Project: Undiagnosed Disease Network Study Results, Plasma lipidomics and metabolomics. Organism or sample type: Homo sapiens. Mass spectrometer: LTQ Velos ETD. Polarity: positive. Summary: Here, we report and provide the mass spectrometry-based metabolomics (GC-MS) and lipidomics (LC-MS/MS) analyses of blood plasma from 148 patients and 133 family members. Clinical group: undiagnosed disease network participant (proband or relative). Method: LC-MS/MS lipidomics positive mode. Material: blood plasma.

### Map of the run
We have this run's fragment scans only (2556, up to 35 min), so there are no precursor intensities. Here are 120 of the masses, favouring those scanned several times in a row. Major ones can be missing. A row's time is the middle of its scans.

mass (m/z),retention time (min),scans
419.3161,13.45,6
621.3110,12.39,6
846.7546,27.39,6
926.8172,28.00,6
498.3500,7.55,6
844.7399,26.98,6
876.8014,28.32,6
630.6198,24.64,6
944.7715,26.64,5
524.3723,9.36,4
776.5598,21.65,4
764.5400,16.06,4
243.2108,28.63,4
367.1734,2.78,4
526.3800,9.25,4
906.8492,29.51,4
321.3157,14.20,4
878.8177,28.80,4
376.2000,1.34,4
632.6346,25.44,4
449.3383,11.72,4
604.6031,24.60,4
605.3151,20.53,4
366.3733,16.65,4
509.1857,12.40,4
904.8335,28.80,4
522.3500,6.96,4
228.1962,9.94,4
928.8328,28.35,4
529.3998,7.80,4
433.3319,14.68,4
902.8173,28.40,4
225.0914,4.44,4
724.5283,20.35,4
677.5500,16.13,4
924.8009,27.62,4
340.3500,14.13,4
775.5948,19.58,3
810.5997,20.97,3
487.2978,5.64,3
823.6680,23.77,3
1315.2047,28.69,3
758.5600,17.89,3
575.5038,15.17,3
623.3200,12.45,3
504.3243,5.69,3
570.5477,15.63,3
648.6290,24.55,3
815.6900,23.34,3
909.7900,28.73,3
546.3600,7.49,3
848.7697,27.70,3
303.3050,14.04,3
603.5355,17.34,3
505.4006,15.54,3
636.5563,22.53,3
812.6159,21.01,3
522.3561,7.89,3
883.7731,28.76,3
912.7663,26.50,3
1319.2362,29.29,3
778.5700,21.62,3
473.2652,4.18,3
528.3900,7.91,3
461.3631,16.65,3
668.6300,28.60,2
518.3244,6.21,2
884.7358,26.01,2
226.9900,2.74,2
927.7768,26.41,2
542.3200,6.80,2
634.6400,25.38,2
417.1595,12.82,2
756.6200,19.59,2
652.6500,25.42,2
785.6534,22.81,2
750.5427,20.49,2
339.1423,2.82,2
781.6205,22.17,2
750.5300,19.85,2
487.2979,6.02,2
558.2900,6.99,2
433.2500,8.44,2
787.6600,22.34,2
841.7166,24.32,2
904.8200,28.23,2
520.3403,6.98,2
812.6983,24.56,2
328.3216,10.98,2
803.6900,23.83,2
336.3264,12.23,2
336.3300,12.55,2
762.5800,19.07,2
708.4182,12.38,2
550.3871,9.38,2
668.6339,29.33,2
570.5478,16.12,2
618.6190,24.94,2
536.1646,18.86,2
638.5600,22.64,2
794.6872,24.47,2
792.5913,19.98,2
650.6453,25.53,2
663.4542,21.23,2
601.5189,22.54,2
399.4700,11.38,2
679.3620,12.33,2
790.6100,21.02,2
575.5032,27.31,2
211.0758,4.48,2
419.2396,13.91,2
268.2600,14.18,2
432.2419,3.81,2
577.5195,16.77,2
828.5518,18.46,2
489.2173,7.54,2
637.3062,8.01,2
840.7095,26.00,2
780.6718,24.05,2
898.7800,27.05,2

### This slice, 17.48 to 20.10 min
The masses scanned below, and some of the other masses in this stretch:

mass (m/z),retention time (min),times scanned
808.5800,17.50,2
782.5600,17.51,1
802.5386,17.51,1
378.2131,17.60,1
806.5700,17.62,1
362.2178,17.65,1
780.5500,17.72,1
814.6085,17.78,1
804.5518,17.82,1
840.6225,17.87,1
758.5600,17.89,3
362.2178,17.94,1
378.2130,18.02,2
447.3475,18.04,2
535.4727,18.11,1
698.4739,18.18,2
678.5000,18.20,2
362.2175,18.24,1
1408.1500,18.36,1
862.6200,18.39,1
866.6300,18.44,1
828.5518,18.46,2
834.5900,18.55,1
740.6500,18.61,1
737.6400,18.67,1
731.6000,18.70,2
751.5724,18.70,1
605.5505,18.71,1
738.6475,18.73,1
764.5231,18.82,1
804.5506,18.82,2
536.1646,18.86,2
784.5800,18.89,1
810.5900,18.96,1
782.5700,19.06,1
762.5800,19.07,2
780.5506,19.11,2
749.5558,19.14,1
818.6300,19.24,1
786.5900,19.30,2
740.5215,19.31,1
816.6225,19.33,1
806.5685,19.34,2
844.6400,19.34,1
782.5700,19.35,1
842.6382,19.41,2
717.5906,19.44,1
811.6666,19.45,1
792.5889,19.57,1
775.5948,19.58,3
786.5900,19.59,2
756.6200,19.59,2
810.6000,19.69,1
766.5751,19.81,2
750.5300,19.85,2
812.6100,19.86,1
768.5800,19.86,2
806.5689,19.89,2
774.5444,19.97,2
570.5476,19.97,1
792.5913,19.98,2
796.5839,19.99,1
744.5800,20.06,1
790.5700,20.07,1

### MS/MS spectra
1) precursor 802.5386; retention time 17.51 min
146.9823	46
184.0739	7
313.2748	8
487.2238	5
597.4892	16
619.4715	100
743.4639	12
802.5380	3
Ion C44H78NNaO8P+, likely [M+Na]+ of C44H78NO8P; structure open. Class: Glycerophospholipids.
Peak formulas, by exact mass: 146.9823 = C2H5NaO4P+ | 313.2748 = C19H37O3+ | 487.2238 = C25H37NaO6P+ | 743.4639 = C41H69NaO8P+ (C3H9N lost) | 802.5380 = C44H78NNaO8P+ (precursor)

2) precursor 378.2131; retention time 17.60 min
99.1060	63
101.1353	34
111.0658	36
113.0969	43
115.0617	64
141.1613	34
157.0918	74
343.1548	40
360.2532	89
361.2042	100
Best ion formula, uncertain: C17H32NO8+. A better scan would help confirm this.

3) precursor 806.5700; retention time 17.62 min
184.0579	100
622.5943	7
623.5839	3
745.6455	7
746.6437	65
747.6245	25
Best ion formula, uncertain: C46H81NO8P+. A better scan would help confirm this.

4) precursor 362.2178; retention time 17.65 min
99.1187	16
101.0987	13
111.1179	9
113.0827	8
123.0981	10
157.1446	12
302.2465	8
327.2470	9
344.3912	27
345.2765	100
Ion formula C17H32NO7+; adduct and structure open. A better scan would help confirm this.

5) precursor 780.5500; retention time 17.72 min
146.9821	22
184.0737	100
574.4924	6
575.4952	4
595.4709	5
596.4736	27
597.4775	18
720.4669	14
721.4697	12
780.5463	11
Best ion formula, uncertain: C42H80NNaO8P+. Class: Glycerophospholipids.
Peak formulas, by exact mass: 146.9821 = C2H5NaO4P+ | 780.5463 = C42H80NNaO8P+ (precursor)

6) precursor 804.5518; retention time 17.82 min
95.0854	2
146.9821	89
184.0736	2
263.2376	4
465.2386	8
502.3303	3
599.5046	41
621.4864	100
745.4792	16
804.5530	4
Ion C44H80NNaO8P+, likely [M+Na]+ of C44H80NO8P; structure open. Class: Glycerophospholipids.
Peak formulas, by exact mass: 146.9821 = C2H5NaO4P+ | 263.2376 = C18H31O+ | 745.4792 = C41H71NaO8P+ (C3H9N lost) | 804.5530 = C44H80NNaO8P+ (precursor)

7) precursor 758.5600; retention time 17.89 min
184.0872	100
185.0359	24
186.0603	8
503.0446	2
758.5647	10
Ranked ion formulas (unconfirmed): C42H82NO6P2+, score 0.15.

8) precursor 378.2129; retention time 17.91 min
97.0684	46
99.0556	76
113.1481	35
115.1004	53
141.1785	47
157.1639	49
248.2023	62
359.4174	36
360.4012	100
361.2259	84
Small ions: 99.0556 C4H7N2O+.

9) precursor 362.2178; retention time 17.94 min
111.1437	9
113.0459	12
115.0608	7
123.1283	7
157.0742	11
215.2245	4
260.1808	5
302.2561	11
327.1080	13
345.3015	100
Ion formula C17H32NO7+; adduct and structure open. A better scan would help confirm this.

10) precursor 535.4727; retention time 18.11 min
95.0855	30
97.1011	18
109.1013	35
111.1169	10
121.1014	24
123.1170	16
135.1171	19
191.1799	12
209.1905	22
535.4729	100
Best ion formula, uncertain: C34H63O4+.
Peak formulas, by exact mass: 95.0855 = C7H11+ | 97.1011 = C7H13+ | 109.1013 = C8H13+ | 111.1169 = C8H15+ | 121.1014 = C9H13+ | 123.1170 = C9H15+ | 135.1171 = C10H15+ | 191.1799 = C14H23+ | 209.1905 = C14H25O+ | 535.4729 = C34H63O4+ (precursor)

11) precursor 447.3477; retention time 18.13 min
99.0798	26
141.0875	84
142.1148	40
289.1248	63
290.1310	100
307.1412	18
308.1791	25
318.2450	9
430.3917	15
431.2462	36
Best ion formula, uncertain: C28H47O4+. A better scan would help confirm this. Some main peaks are unassigned, so the spectrum may be mixed.

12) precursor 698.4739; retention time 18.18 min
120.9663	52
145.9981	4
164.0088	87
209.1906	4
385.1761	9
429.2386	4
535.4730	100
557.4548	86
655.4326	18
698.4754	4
Ion C36H70NNaO8P+, likely [M+Na]+ of C36H70NO8P; structure open. Class: Glycerophospholipids.
Peak formulas, by exact mass: 145.9981 = C2H6NNaO3P+ | 164.0088 = C2H8NNaO4P+ | 209.1906 = C14H25O+ | 385.1761 = C17H31NaO6P+ | 557.4548 = C34H62NaO4+ (C2H8NO4P lost) | 655.4326 = C34H65NaO8P+ (C2H5N lost) | 698.4754 = C36H70NNaO8P+ (precursor)

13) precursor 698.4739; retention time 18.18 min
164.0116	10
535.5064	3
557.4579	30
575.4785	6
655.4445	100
Ion formula C36H70NNaO8P+; adduct and structure open. A better scan would help confirm this. Some main peaks are unassigned, so the spectrum may be mixed.

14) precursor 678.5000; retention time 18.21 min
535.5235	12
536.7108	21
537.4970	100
Likely inorganic or metal-containing ion. A better scan would help confirm this.

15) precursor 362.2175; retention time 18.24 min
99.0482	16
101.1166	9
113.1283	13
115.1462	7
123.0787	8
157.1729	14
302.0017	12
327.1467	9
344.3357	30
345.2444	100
Ion formula C17H32NO7+; adduct and structure open. A better scan would help confirm this.

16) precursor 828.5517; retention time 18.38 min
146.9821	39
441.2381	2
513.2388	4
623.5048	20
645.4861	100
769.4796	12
Ion C46H80NNaO8P+, likely [M+Na]+ of C46H80NO8P; structure open. Class: Glycerophospholipids.
Peak formulas, by exact mass: 146.9821 = C2H5NaO4P+ | 513.2388 = C27H39NaO6P+ | 769.4796 = C43H71NaO8P+ (C3H9N lost)

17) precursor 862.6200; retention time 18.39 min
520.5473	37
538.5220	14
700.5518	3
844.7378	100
Ion formula C46H88NO13+; adduct and structure open. A better scan would help confirm this. Some main peaks are unassigned, so the spectrum may be mixed.

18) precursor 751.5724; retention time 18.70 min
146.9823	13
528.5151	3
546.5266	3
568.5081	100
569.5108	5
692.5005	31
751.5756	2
[M+Na]+ of SM 36:2;O2, C41H81N2O6P.
Peak formulas, by exact mass: 146.9823 = C2H5NaO4P+ | 692.5005 = C38H72NNaO6P+ (C3H9N lost) | 751.5756 = C41H81N2NaO6P+ (precursor)

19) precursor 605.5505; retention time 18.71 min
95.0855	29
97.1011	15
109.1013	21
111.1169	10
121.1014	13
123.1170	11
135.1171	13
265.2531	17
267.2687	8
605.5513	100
Ion formula C39H73O4+; adduct and structure open.
Peak formulas, by exact mass: 95.0855 = C7H11+ | 97.1011 = C7H13+ | 109.1013 = C8H13+ | 111.1169 = C8H15+ | 121.1014 = C9H13+ | 123.1170 = C9H15+ | 135.1171 = C10H15+ | 265.2531 = C18H33O+ | 267.2687 = C18H35O+ | 605.5513 = C39H73O4+ (precursor)

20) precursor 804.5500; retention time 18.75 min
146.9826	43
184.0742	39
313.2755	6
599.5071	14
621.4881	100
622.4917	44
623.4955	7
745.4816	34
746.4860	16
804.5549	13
Ion C44H80NNaO8P+, likely [M+Na]+ of C44H80NO8P; structure open. Class: Glycerophospholipids.
Peak formulas, by exact mass: 146.9826 = C2H5NaO4P+ | 313.2755 = C19H37O3+ | 745.4816 = C41H71NaO8P+ (C3H9N lost) | 804.5549 = C44H80NNaO8P+ (precursor)

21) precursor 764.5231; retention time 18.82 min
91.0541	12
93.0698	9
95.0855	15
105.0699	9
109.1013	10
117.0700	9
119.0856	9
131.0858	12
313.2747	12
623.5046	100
Level 3: PE 38:6 | C43H74NO8P | [M+H]+.
Peak formulas, by exact mass: 91.0541 = C7H7+ | 93.0698 = C7H9+ | 95.0855 = C7H11+ | 105.0699 = C8H9+ | 109.1013 = C8H13+ | 117.0700 = C9H9+ | 119.0856 = C9H11+ | 131.0858 = C10H11+ | 313.2747 = C19H37O3+ | 623.5046 = C41H67O4+ (C2H8NO4P lost)

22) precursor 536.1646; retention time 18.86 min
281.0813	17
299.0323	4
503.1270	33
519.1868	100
Likely siloxane background ion. A better scan would help confirm this.

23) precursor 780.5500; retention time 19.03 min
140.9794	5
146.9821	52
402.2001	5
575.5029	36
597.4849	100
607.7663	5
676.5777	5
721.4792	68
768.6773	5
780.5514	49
Ion C42H80NNaO8P+, likely [M+Na]+ of C42H80NO8P; structure open. Class: Glycerophospholipids.
Peak formulas, by exact mass: 140.9794 = C3H2NaO5+ | 146.9821 = C2H5NaO4P+ | 721.4792 = C39H71NaO8P+ (C3H9N lost) | 780.5514 = C42H80NNaO8P+ (precursor)

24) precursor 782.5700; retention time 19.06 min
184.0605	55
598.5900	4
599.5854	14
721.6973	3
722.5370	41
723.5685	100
Likely the lipid PC 36:4 (C44H80NO8P, [M+H]+).
Peak formulas, by exact mass: 184.0605 = C8H10NO4+ | 723.5685 = C43H80O6P+ (CHNO2 lost)

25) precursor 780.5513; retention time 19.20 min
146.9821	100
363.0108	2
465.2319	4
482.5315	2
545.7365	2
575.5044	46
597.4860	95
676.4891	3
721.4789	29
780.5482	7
Ion C42H80NNaO8P+, likely [M+Na]+ of C42H80NO8P; structure open. Class: Glycerophospholipids.
Peak formulas, by exact mass: 146.9821 = C2H5NaO4P+ | 721.4789 = C39H71NaO8P+ (C3H9N lost) | 780.5482 = C42H80NNaO8P+ (precursor)

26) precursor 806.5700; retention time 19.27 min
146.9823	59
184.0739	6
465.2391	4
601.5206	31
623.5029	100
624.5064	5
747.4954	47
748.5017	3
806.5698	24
Best ion formula, uncertain: C44H82NNaO8P+.
Peak formulas, by exact mass: 146.9823 = C2H5NaO4P+ | 747.4954 = C41H73NaO8P+ (C3H9N lost) | 806.5698 = C44H82NNaO8P+ (precursor)

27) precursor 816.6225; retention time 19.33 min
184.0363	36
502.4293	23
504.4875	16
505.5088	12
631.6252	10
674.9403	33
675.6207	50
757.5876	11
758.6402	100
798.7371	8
Best ion formula, uncertain: C44H87N3O8P+. Another ion of the same compound would help confirm this.
Peak formulas, by exact mass: 504.4875 = C32H62N3O+ | 505.5088 = C33H65N2O+ | 757.5876 = C42H82N2O7P+ (C2H5NO lost)

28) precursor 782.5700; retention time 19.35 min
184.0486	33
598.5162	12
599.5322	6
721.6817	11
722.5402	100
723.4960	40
Best ion formula, uncertain: C44H81NO8P+. A better scan would help confirm this. Some main peaks are unassigned, so the spectrum may be mixed.

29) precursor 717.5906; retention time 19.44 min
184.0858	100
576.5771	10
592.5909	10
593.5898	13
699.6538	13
A weak lead: PE-Cer 38:1;O2, C40H81N2O6P, [M+H]+.

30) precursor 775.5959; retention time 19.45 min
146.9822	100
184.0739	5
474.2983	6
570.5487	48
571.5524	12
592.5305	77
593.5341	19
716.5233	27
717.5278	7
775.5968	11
Best ion formula, uncertain: C42H84N2O8P+. A better scan would help confirm this.
Peak formulas, by exact mass: 184.0739 = C5H15NO4P+ | 474.2983 = C24H45NO6P+ | 570.5487 = C35H72NO4+ | 592.5305 = C37H70NO4+ (C5H14NO4P lost) | 716.5233 = C39H75NO8P+ (C3H9N lost) | 775.5968 = C42H84N2O8P+ (precursor)

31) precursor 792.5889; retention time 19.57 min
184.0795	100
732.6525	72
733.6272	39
Best ion formula, uncertain: C46H83NO7P+. A better scan would help confirm this. Some main peaks are unassigned, so the spectrum may be mixed.

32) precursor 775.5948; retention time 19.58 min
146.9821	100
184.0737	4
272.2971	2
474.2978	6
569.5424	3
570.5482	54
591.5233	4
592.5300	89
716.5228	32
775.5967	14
Best ion formula, uncertain: C42H84N2O8P+. A better scan would help confirm this.
Peak formulas, by exact mass: 474.2978 = C24H45NO6P+ | 570.5482 = C35H72NO4+ | 592.5300 = C37H70NO4+ (C5H14NO4P lost) | 716.5228 = C39H75NO8P+ (C3H9N lost) | 775.5967 = C42H84N2O8P+ (precursor)

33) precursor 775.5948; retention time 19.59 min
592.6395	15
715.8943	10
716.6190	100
Best ion formula, uncertain: C42H84N2O8P+. A better scan would help confirm this.

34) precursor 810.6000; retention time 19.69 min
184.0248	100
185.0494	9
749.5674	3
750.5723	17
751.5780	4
A weak lead: PC 38:4, C46H84NO8P, [M+H]+.
Peak formulas, by exact mass: 184.0248 = C7H6NO5+

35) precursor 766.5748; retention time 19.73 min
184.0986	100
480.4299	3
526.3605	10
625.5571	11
Ion formula C44H81NO7P+; adduct and structure open. A better scan would help confirm this.

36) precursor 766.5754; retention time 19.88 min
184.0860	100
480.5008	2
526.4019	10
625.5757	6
Best ion formula, uncertain: C44H81NO7P+. A better scan would help confirm this.
Peak formulas, by exact mass: 526.4019 = C30H57NO4P+

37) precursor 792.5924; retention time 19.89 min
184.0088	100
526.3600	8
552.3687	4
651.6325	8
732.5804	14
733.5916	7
Best ion formula, uncertain: C46H83NO7P+. A better scan would help confirm this.

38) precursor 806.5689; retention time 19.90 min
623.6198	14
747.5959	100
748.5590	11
Best ion formula, uncertain: C46H81NO8P+.

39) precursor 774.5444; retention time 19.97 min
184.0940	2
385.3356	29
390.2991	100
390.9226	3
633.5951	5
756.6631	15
Best ion formula, uncertain: C45H77NO7P+. A better scan would help confirm this.
Peak formulas, by exact mass: 385.3356 = C26H43NO+• | 390.2991 = C24H40NO3+

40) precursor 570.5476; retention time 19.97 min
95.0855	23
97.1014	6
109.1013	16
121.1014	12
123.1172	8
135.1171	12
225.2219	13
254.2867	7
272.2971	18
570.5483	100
Small ions: 135.1171 C10H15+, 123.1172 C9H15+, 121.1014 C9H13+, 109.1013 C8H13+, 97.1014 C7H13+, 95.0855 C7H11+.

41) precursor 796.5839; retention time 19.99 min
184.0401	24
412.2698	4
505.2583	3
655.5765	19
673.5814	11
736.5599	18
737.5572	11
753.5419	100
Best ion formula, uncertain: C45H83NO8P+.
Peak formulas, by exact mass: 184.0401 = C11H6NO2+ | 673.5814 = C43H77O5+ (C2H6NO3P lost) | 753.5419 = C43H78O8P+ (C2H5N lost)

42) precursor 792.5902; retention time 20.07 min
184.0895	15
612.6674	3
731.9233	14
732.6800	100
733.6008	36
Best ion formula, uncertain: C46H83NO7P+. Some main peaks are unassigned, so the spectrum may be mixed.

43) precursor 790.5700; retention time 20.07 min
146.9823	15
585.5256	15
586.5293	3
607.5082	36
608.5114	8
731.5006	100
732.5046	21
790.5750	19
Ion C44H82NNaO7P+, likely [M+Na]+ of C44H82NO7P; structure open. Class: Glycerophospholipids.
Peak formulas, by exact mass: 146.9823 = C2H5NaO4P+ | 731.5006 = C41H73NaO7P+ (C3H9N lost) | 790.5750 = C44H82NNaO7P+ (precursor)

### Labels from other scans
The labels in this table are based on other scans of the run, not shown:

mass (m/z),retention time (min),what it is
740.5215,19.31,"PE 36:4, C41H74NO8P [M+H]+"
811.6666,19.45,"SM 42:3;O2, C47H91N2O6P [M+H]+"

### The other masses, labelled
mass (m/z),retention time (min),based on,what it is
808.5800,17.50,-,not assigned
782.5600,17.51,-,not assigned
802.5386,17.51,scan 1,probably C44H78NO8P [M+Na]+
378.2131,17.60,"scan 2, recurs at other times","tentatively C17H32NO8+ (perhaps background, or a peak's tail)"
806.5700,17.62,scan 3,tentatively C46H81NO8P+
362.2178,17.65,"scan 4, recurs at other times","probably C17H32NO7+ (perhaps background, or a peak's tail)"
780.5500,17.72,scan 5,tentatively C42H80NNaO8P+
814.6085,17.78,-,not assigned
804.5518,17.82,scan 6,probably C44H80NO8P [M+Na]+
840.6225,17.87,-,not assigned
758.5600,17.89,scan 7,not assigned
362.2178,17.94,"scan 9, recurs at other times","probably C17H32NO7+ (perhaps background, or a peak's tail)"
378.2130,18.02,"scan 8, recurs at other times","not assigned (perhaps background, or a peak's tail)"
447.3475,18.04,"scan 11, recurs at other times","tentatively C28H47O4+ (the spectrum may be mixed) (perhaps background, or a peak's tail)"
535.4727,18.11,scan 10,tentatively C34H63O4+
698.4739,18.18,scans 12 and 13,probably C36H70NO8P [M+Na]+
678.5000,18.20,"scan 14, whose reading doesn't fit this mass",not assigned
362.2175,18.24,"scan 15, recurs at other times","probably C17H32NO7+ (perhaps background, or a peak's tail)"
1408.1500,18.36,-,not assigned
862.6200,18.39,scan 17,probably C46H88NO13+ (the spectrum may be mixed)
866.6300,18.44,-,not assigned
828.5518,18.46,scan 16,probably C46H80NO8P [M+Na]+
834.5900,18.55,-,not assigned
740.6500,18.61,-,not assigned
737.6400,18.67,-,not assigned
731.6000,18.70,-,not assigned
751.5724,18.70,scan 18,"SM 36:2;O2, C41H81N2O6P [M+Na]+"
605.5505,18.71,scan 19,C39H73O4+
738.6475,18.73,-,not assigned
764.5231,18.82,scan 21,"PE 38:6, C43H74NO8P [M+H]+"
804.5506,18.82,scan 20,probably C44H80NO8P [M+Na]+
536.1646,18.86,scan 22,probably a siloxane background ion
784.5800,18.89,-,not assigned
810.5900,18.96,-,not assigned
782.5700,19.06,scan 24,"likely PC 36:4, C44H80NO8P [M+H]+"
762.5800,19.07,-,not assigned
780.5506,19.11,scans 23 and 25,probably C42H80NO8P [M+Na]+
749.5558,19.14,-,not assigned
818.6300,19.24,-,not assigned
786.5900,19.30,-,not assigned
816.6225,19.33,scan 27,tentatively C44H87N3O8P+
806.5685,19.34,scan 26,tentatively C44H82NNaO8P+
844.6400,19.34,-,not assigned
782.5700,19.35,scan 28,tentatively C44H81NO8P+ (the spectrum may be mixed)
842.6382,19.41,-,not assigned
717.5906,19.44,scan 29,"tentatively PE-Cer 38:1;O2, C40H81N2O6P [M+H]+"
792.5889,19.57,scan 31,tentatively C46H83NO7P+ (the spectrum may be mixed)
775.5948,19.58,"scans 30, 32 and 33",tentatively C42H84N2O8P+
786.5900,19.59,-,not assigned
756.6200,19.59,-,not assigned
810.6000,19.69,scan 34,"tentatively PC 38:4, C46H84NO8P [M+H]+"
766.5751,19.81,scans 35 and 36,probably C44H81NO7P+
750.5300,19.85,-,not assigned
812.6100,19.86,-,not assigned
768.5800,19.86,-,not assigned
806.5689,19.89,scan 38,tentatively C46H81NO8P+
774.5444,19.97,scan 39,tentatively C45H77NO7P+
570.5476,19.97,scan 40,not assigned
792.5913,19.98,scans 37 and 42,tentatively C46H83NO7P+
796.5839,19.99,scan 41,tentatively C45H83NO8P+
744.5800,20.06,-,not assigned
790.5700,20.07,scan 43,probably C44H82NO7P [M+Na]+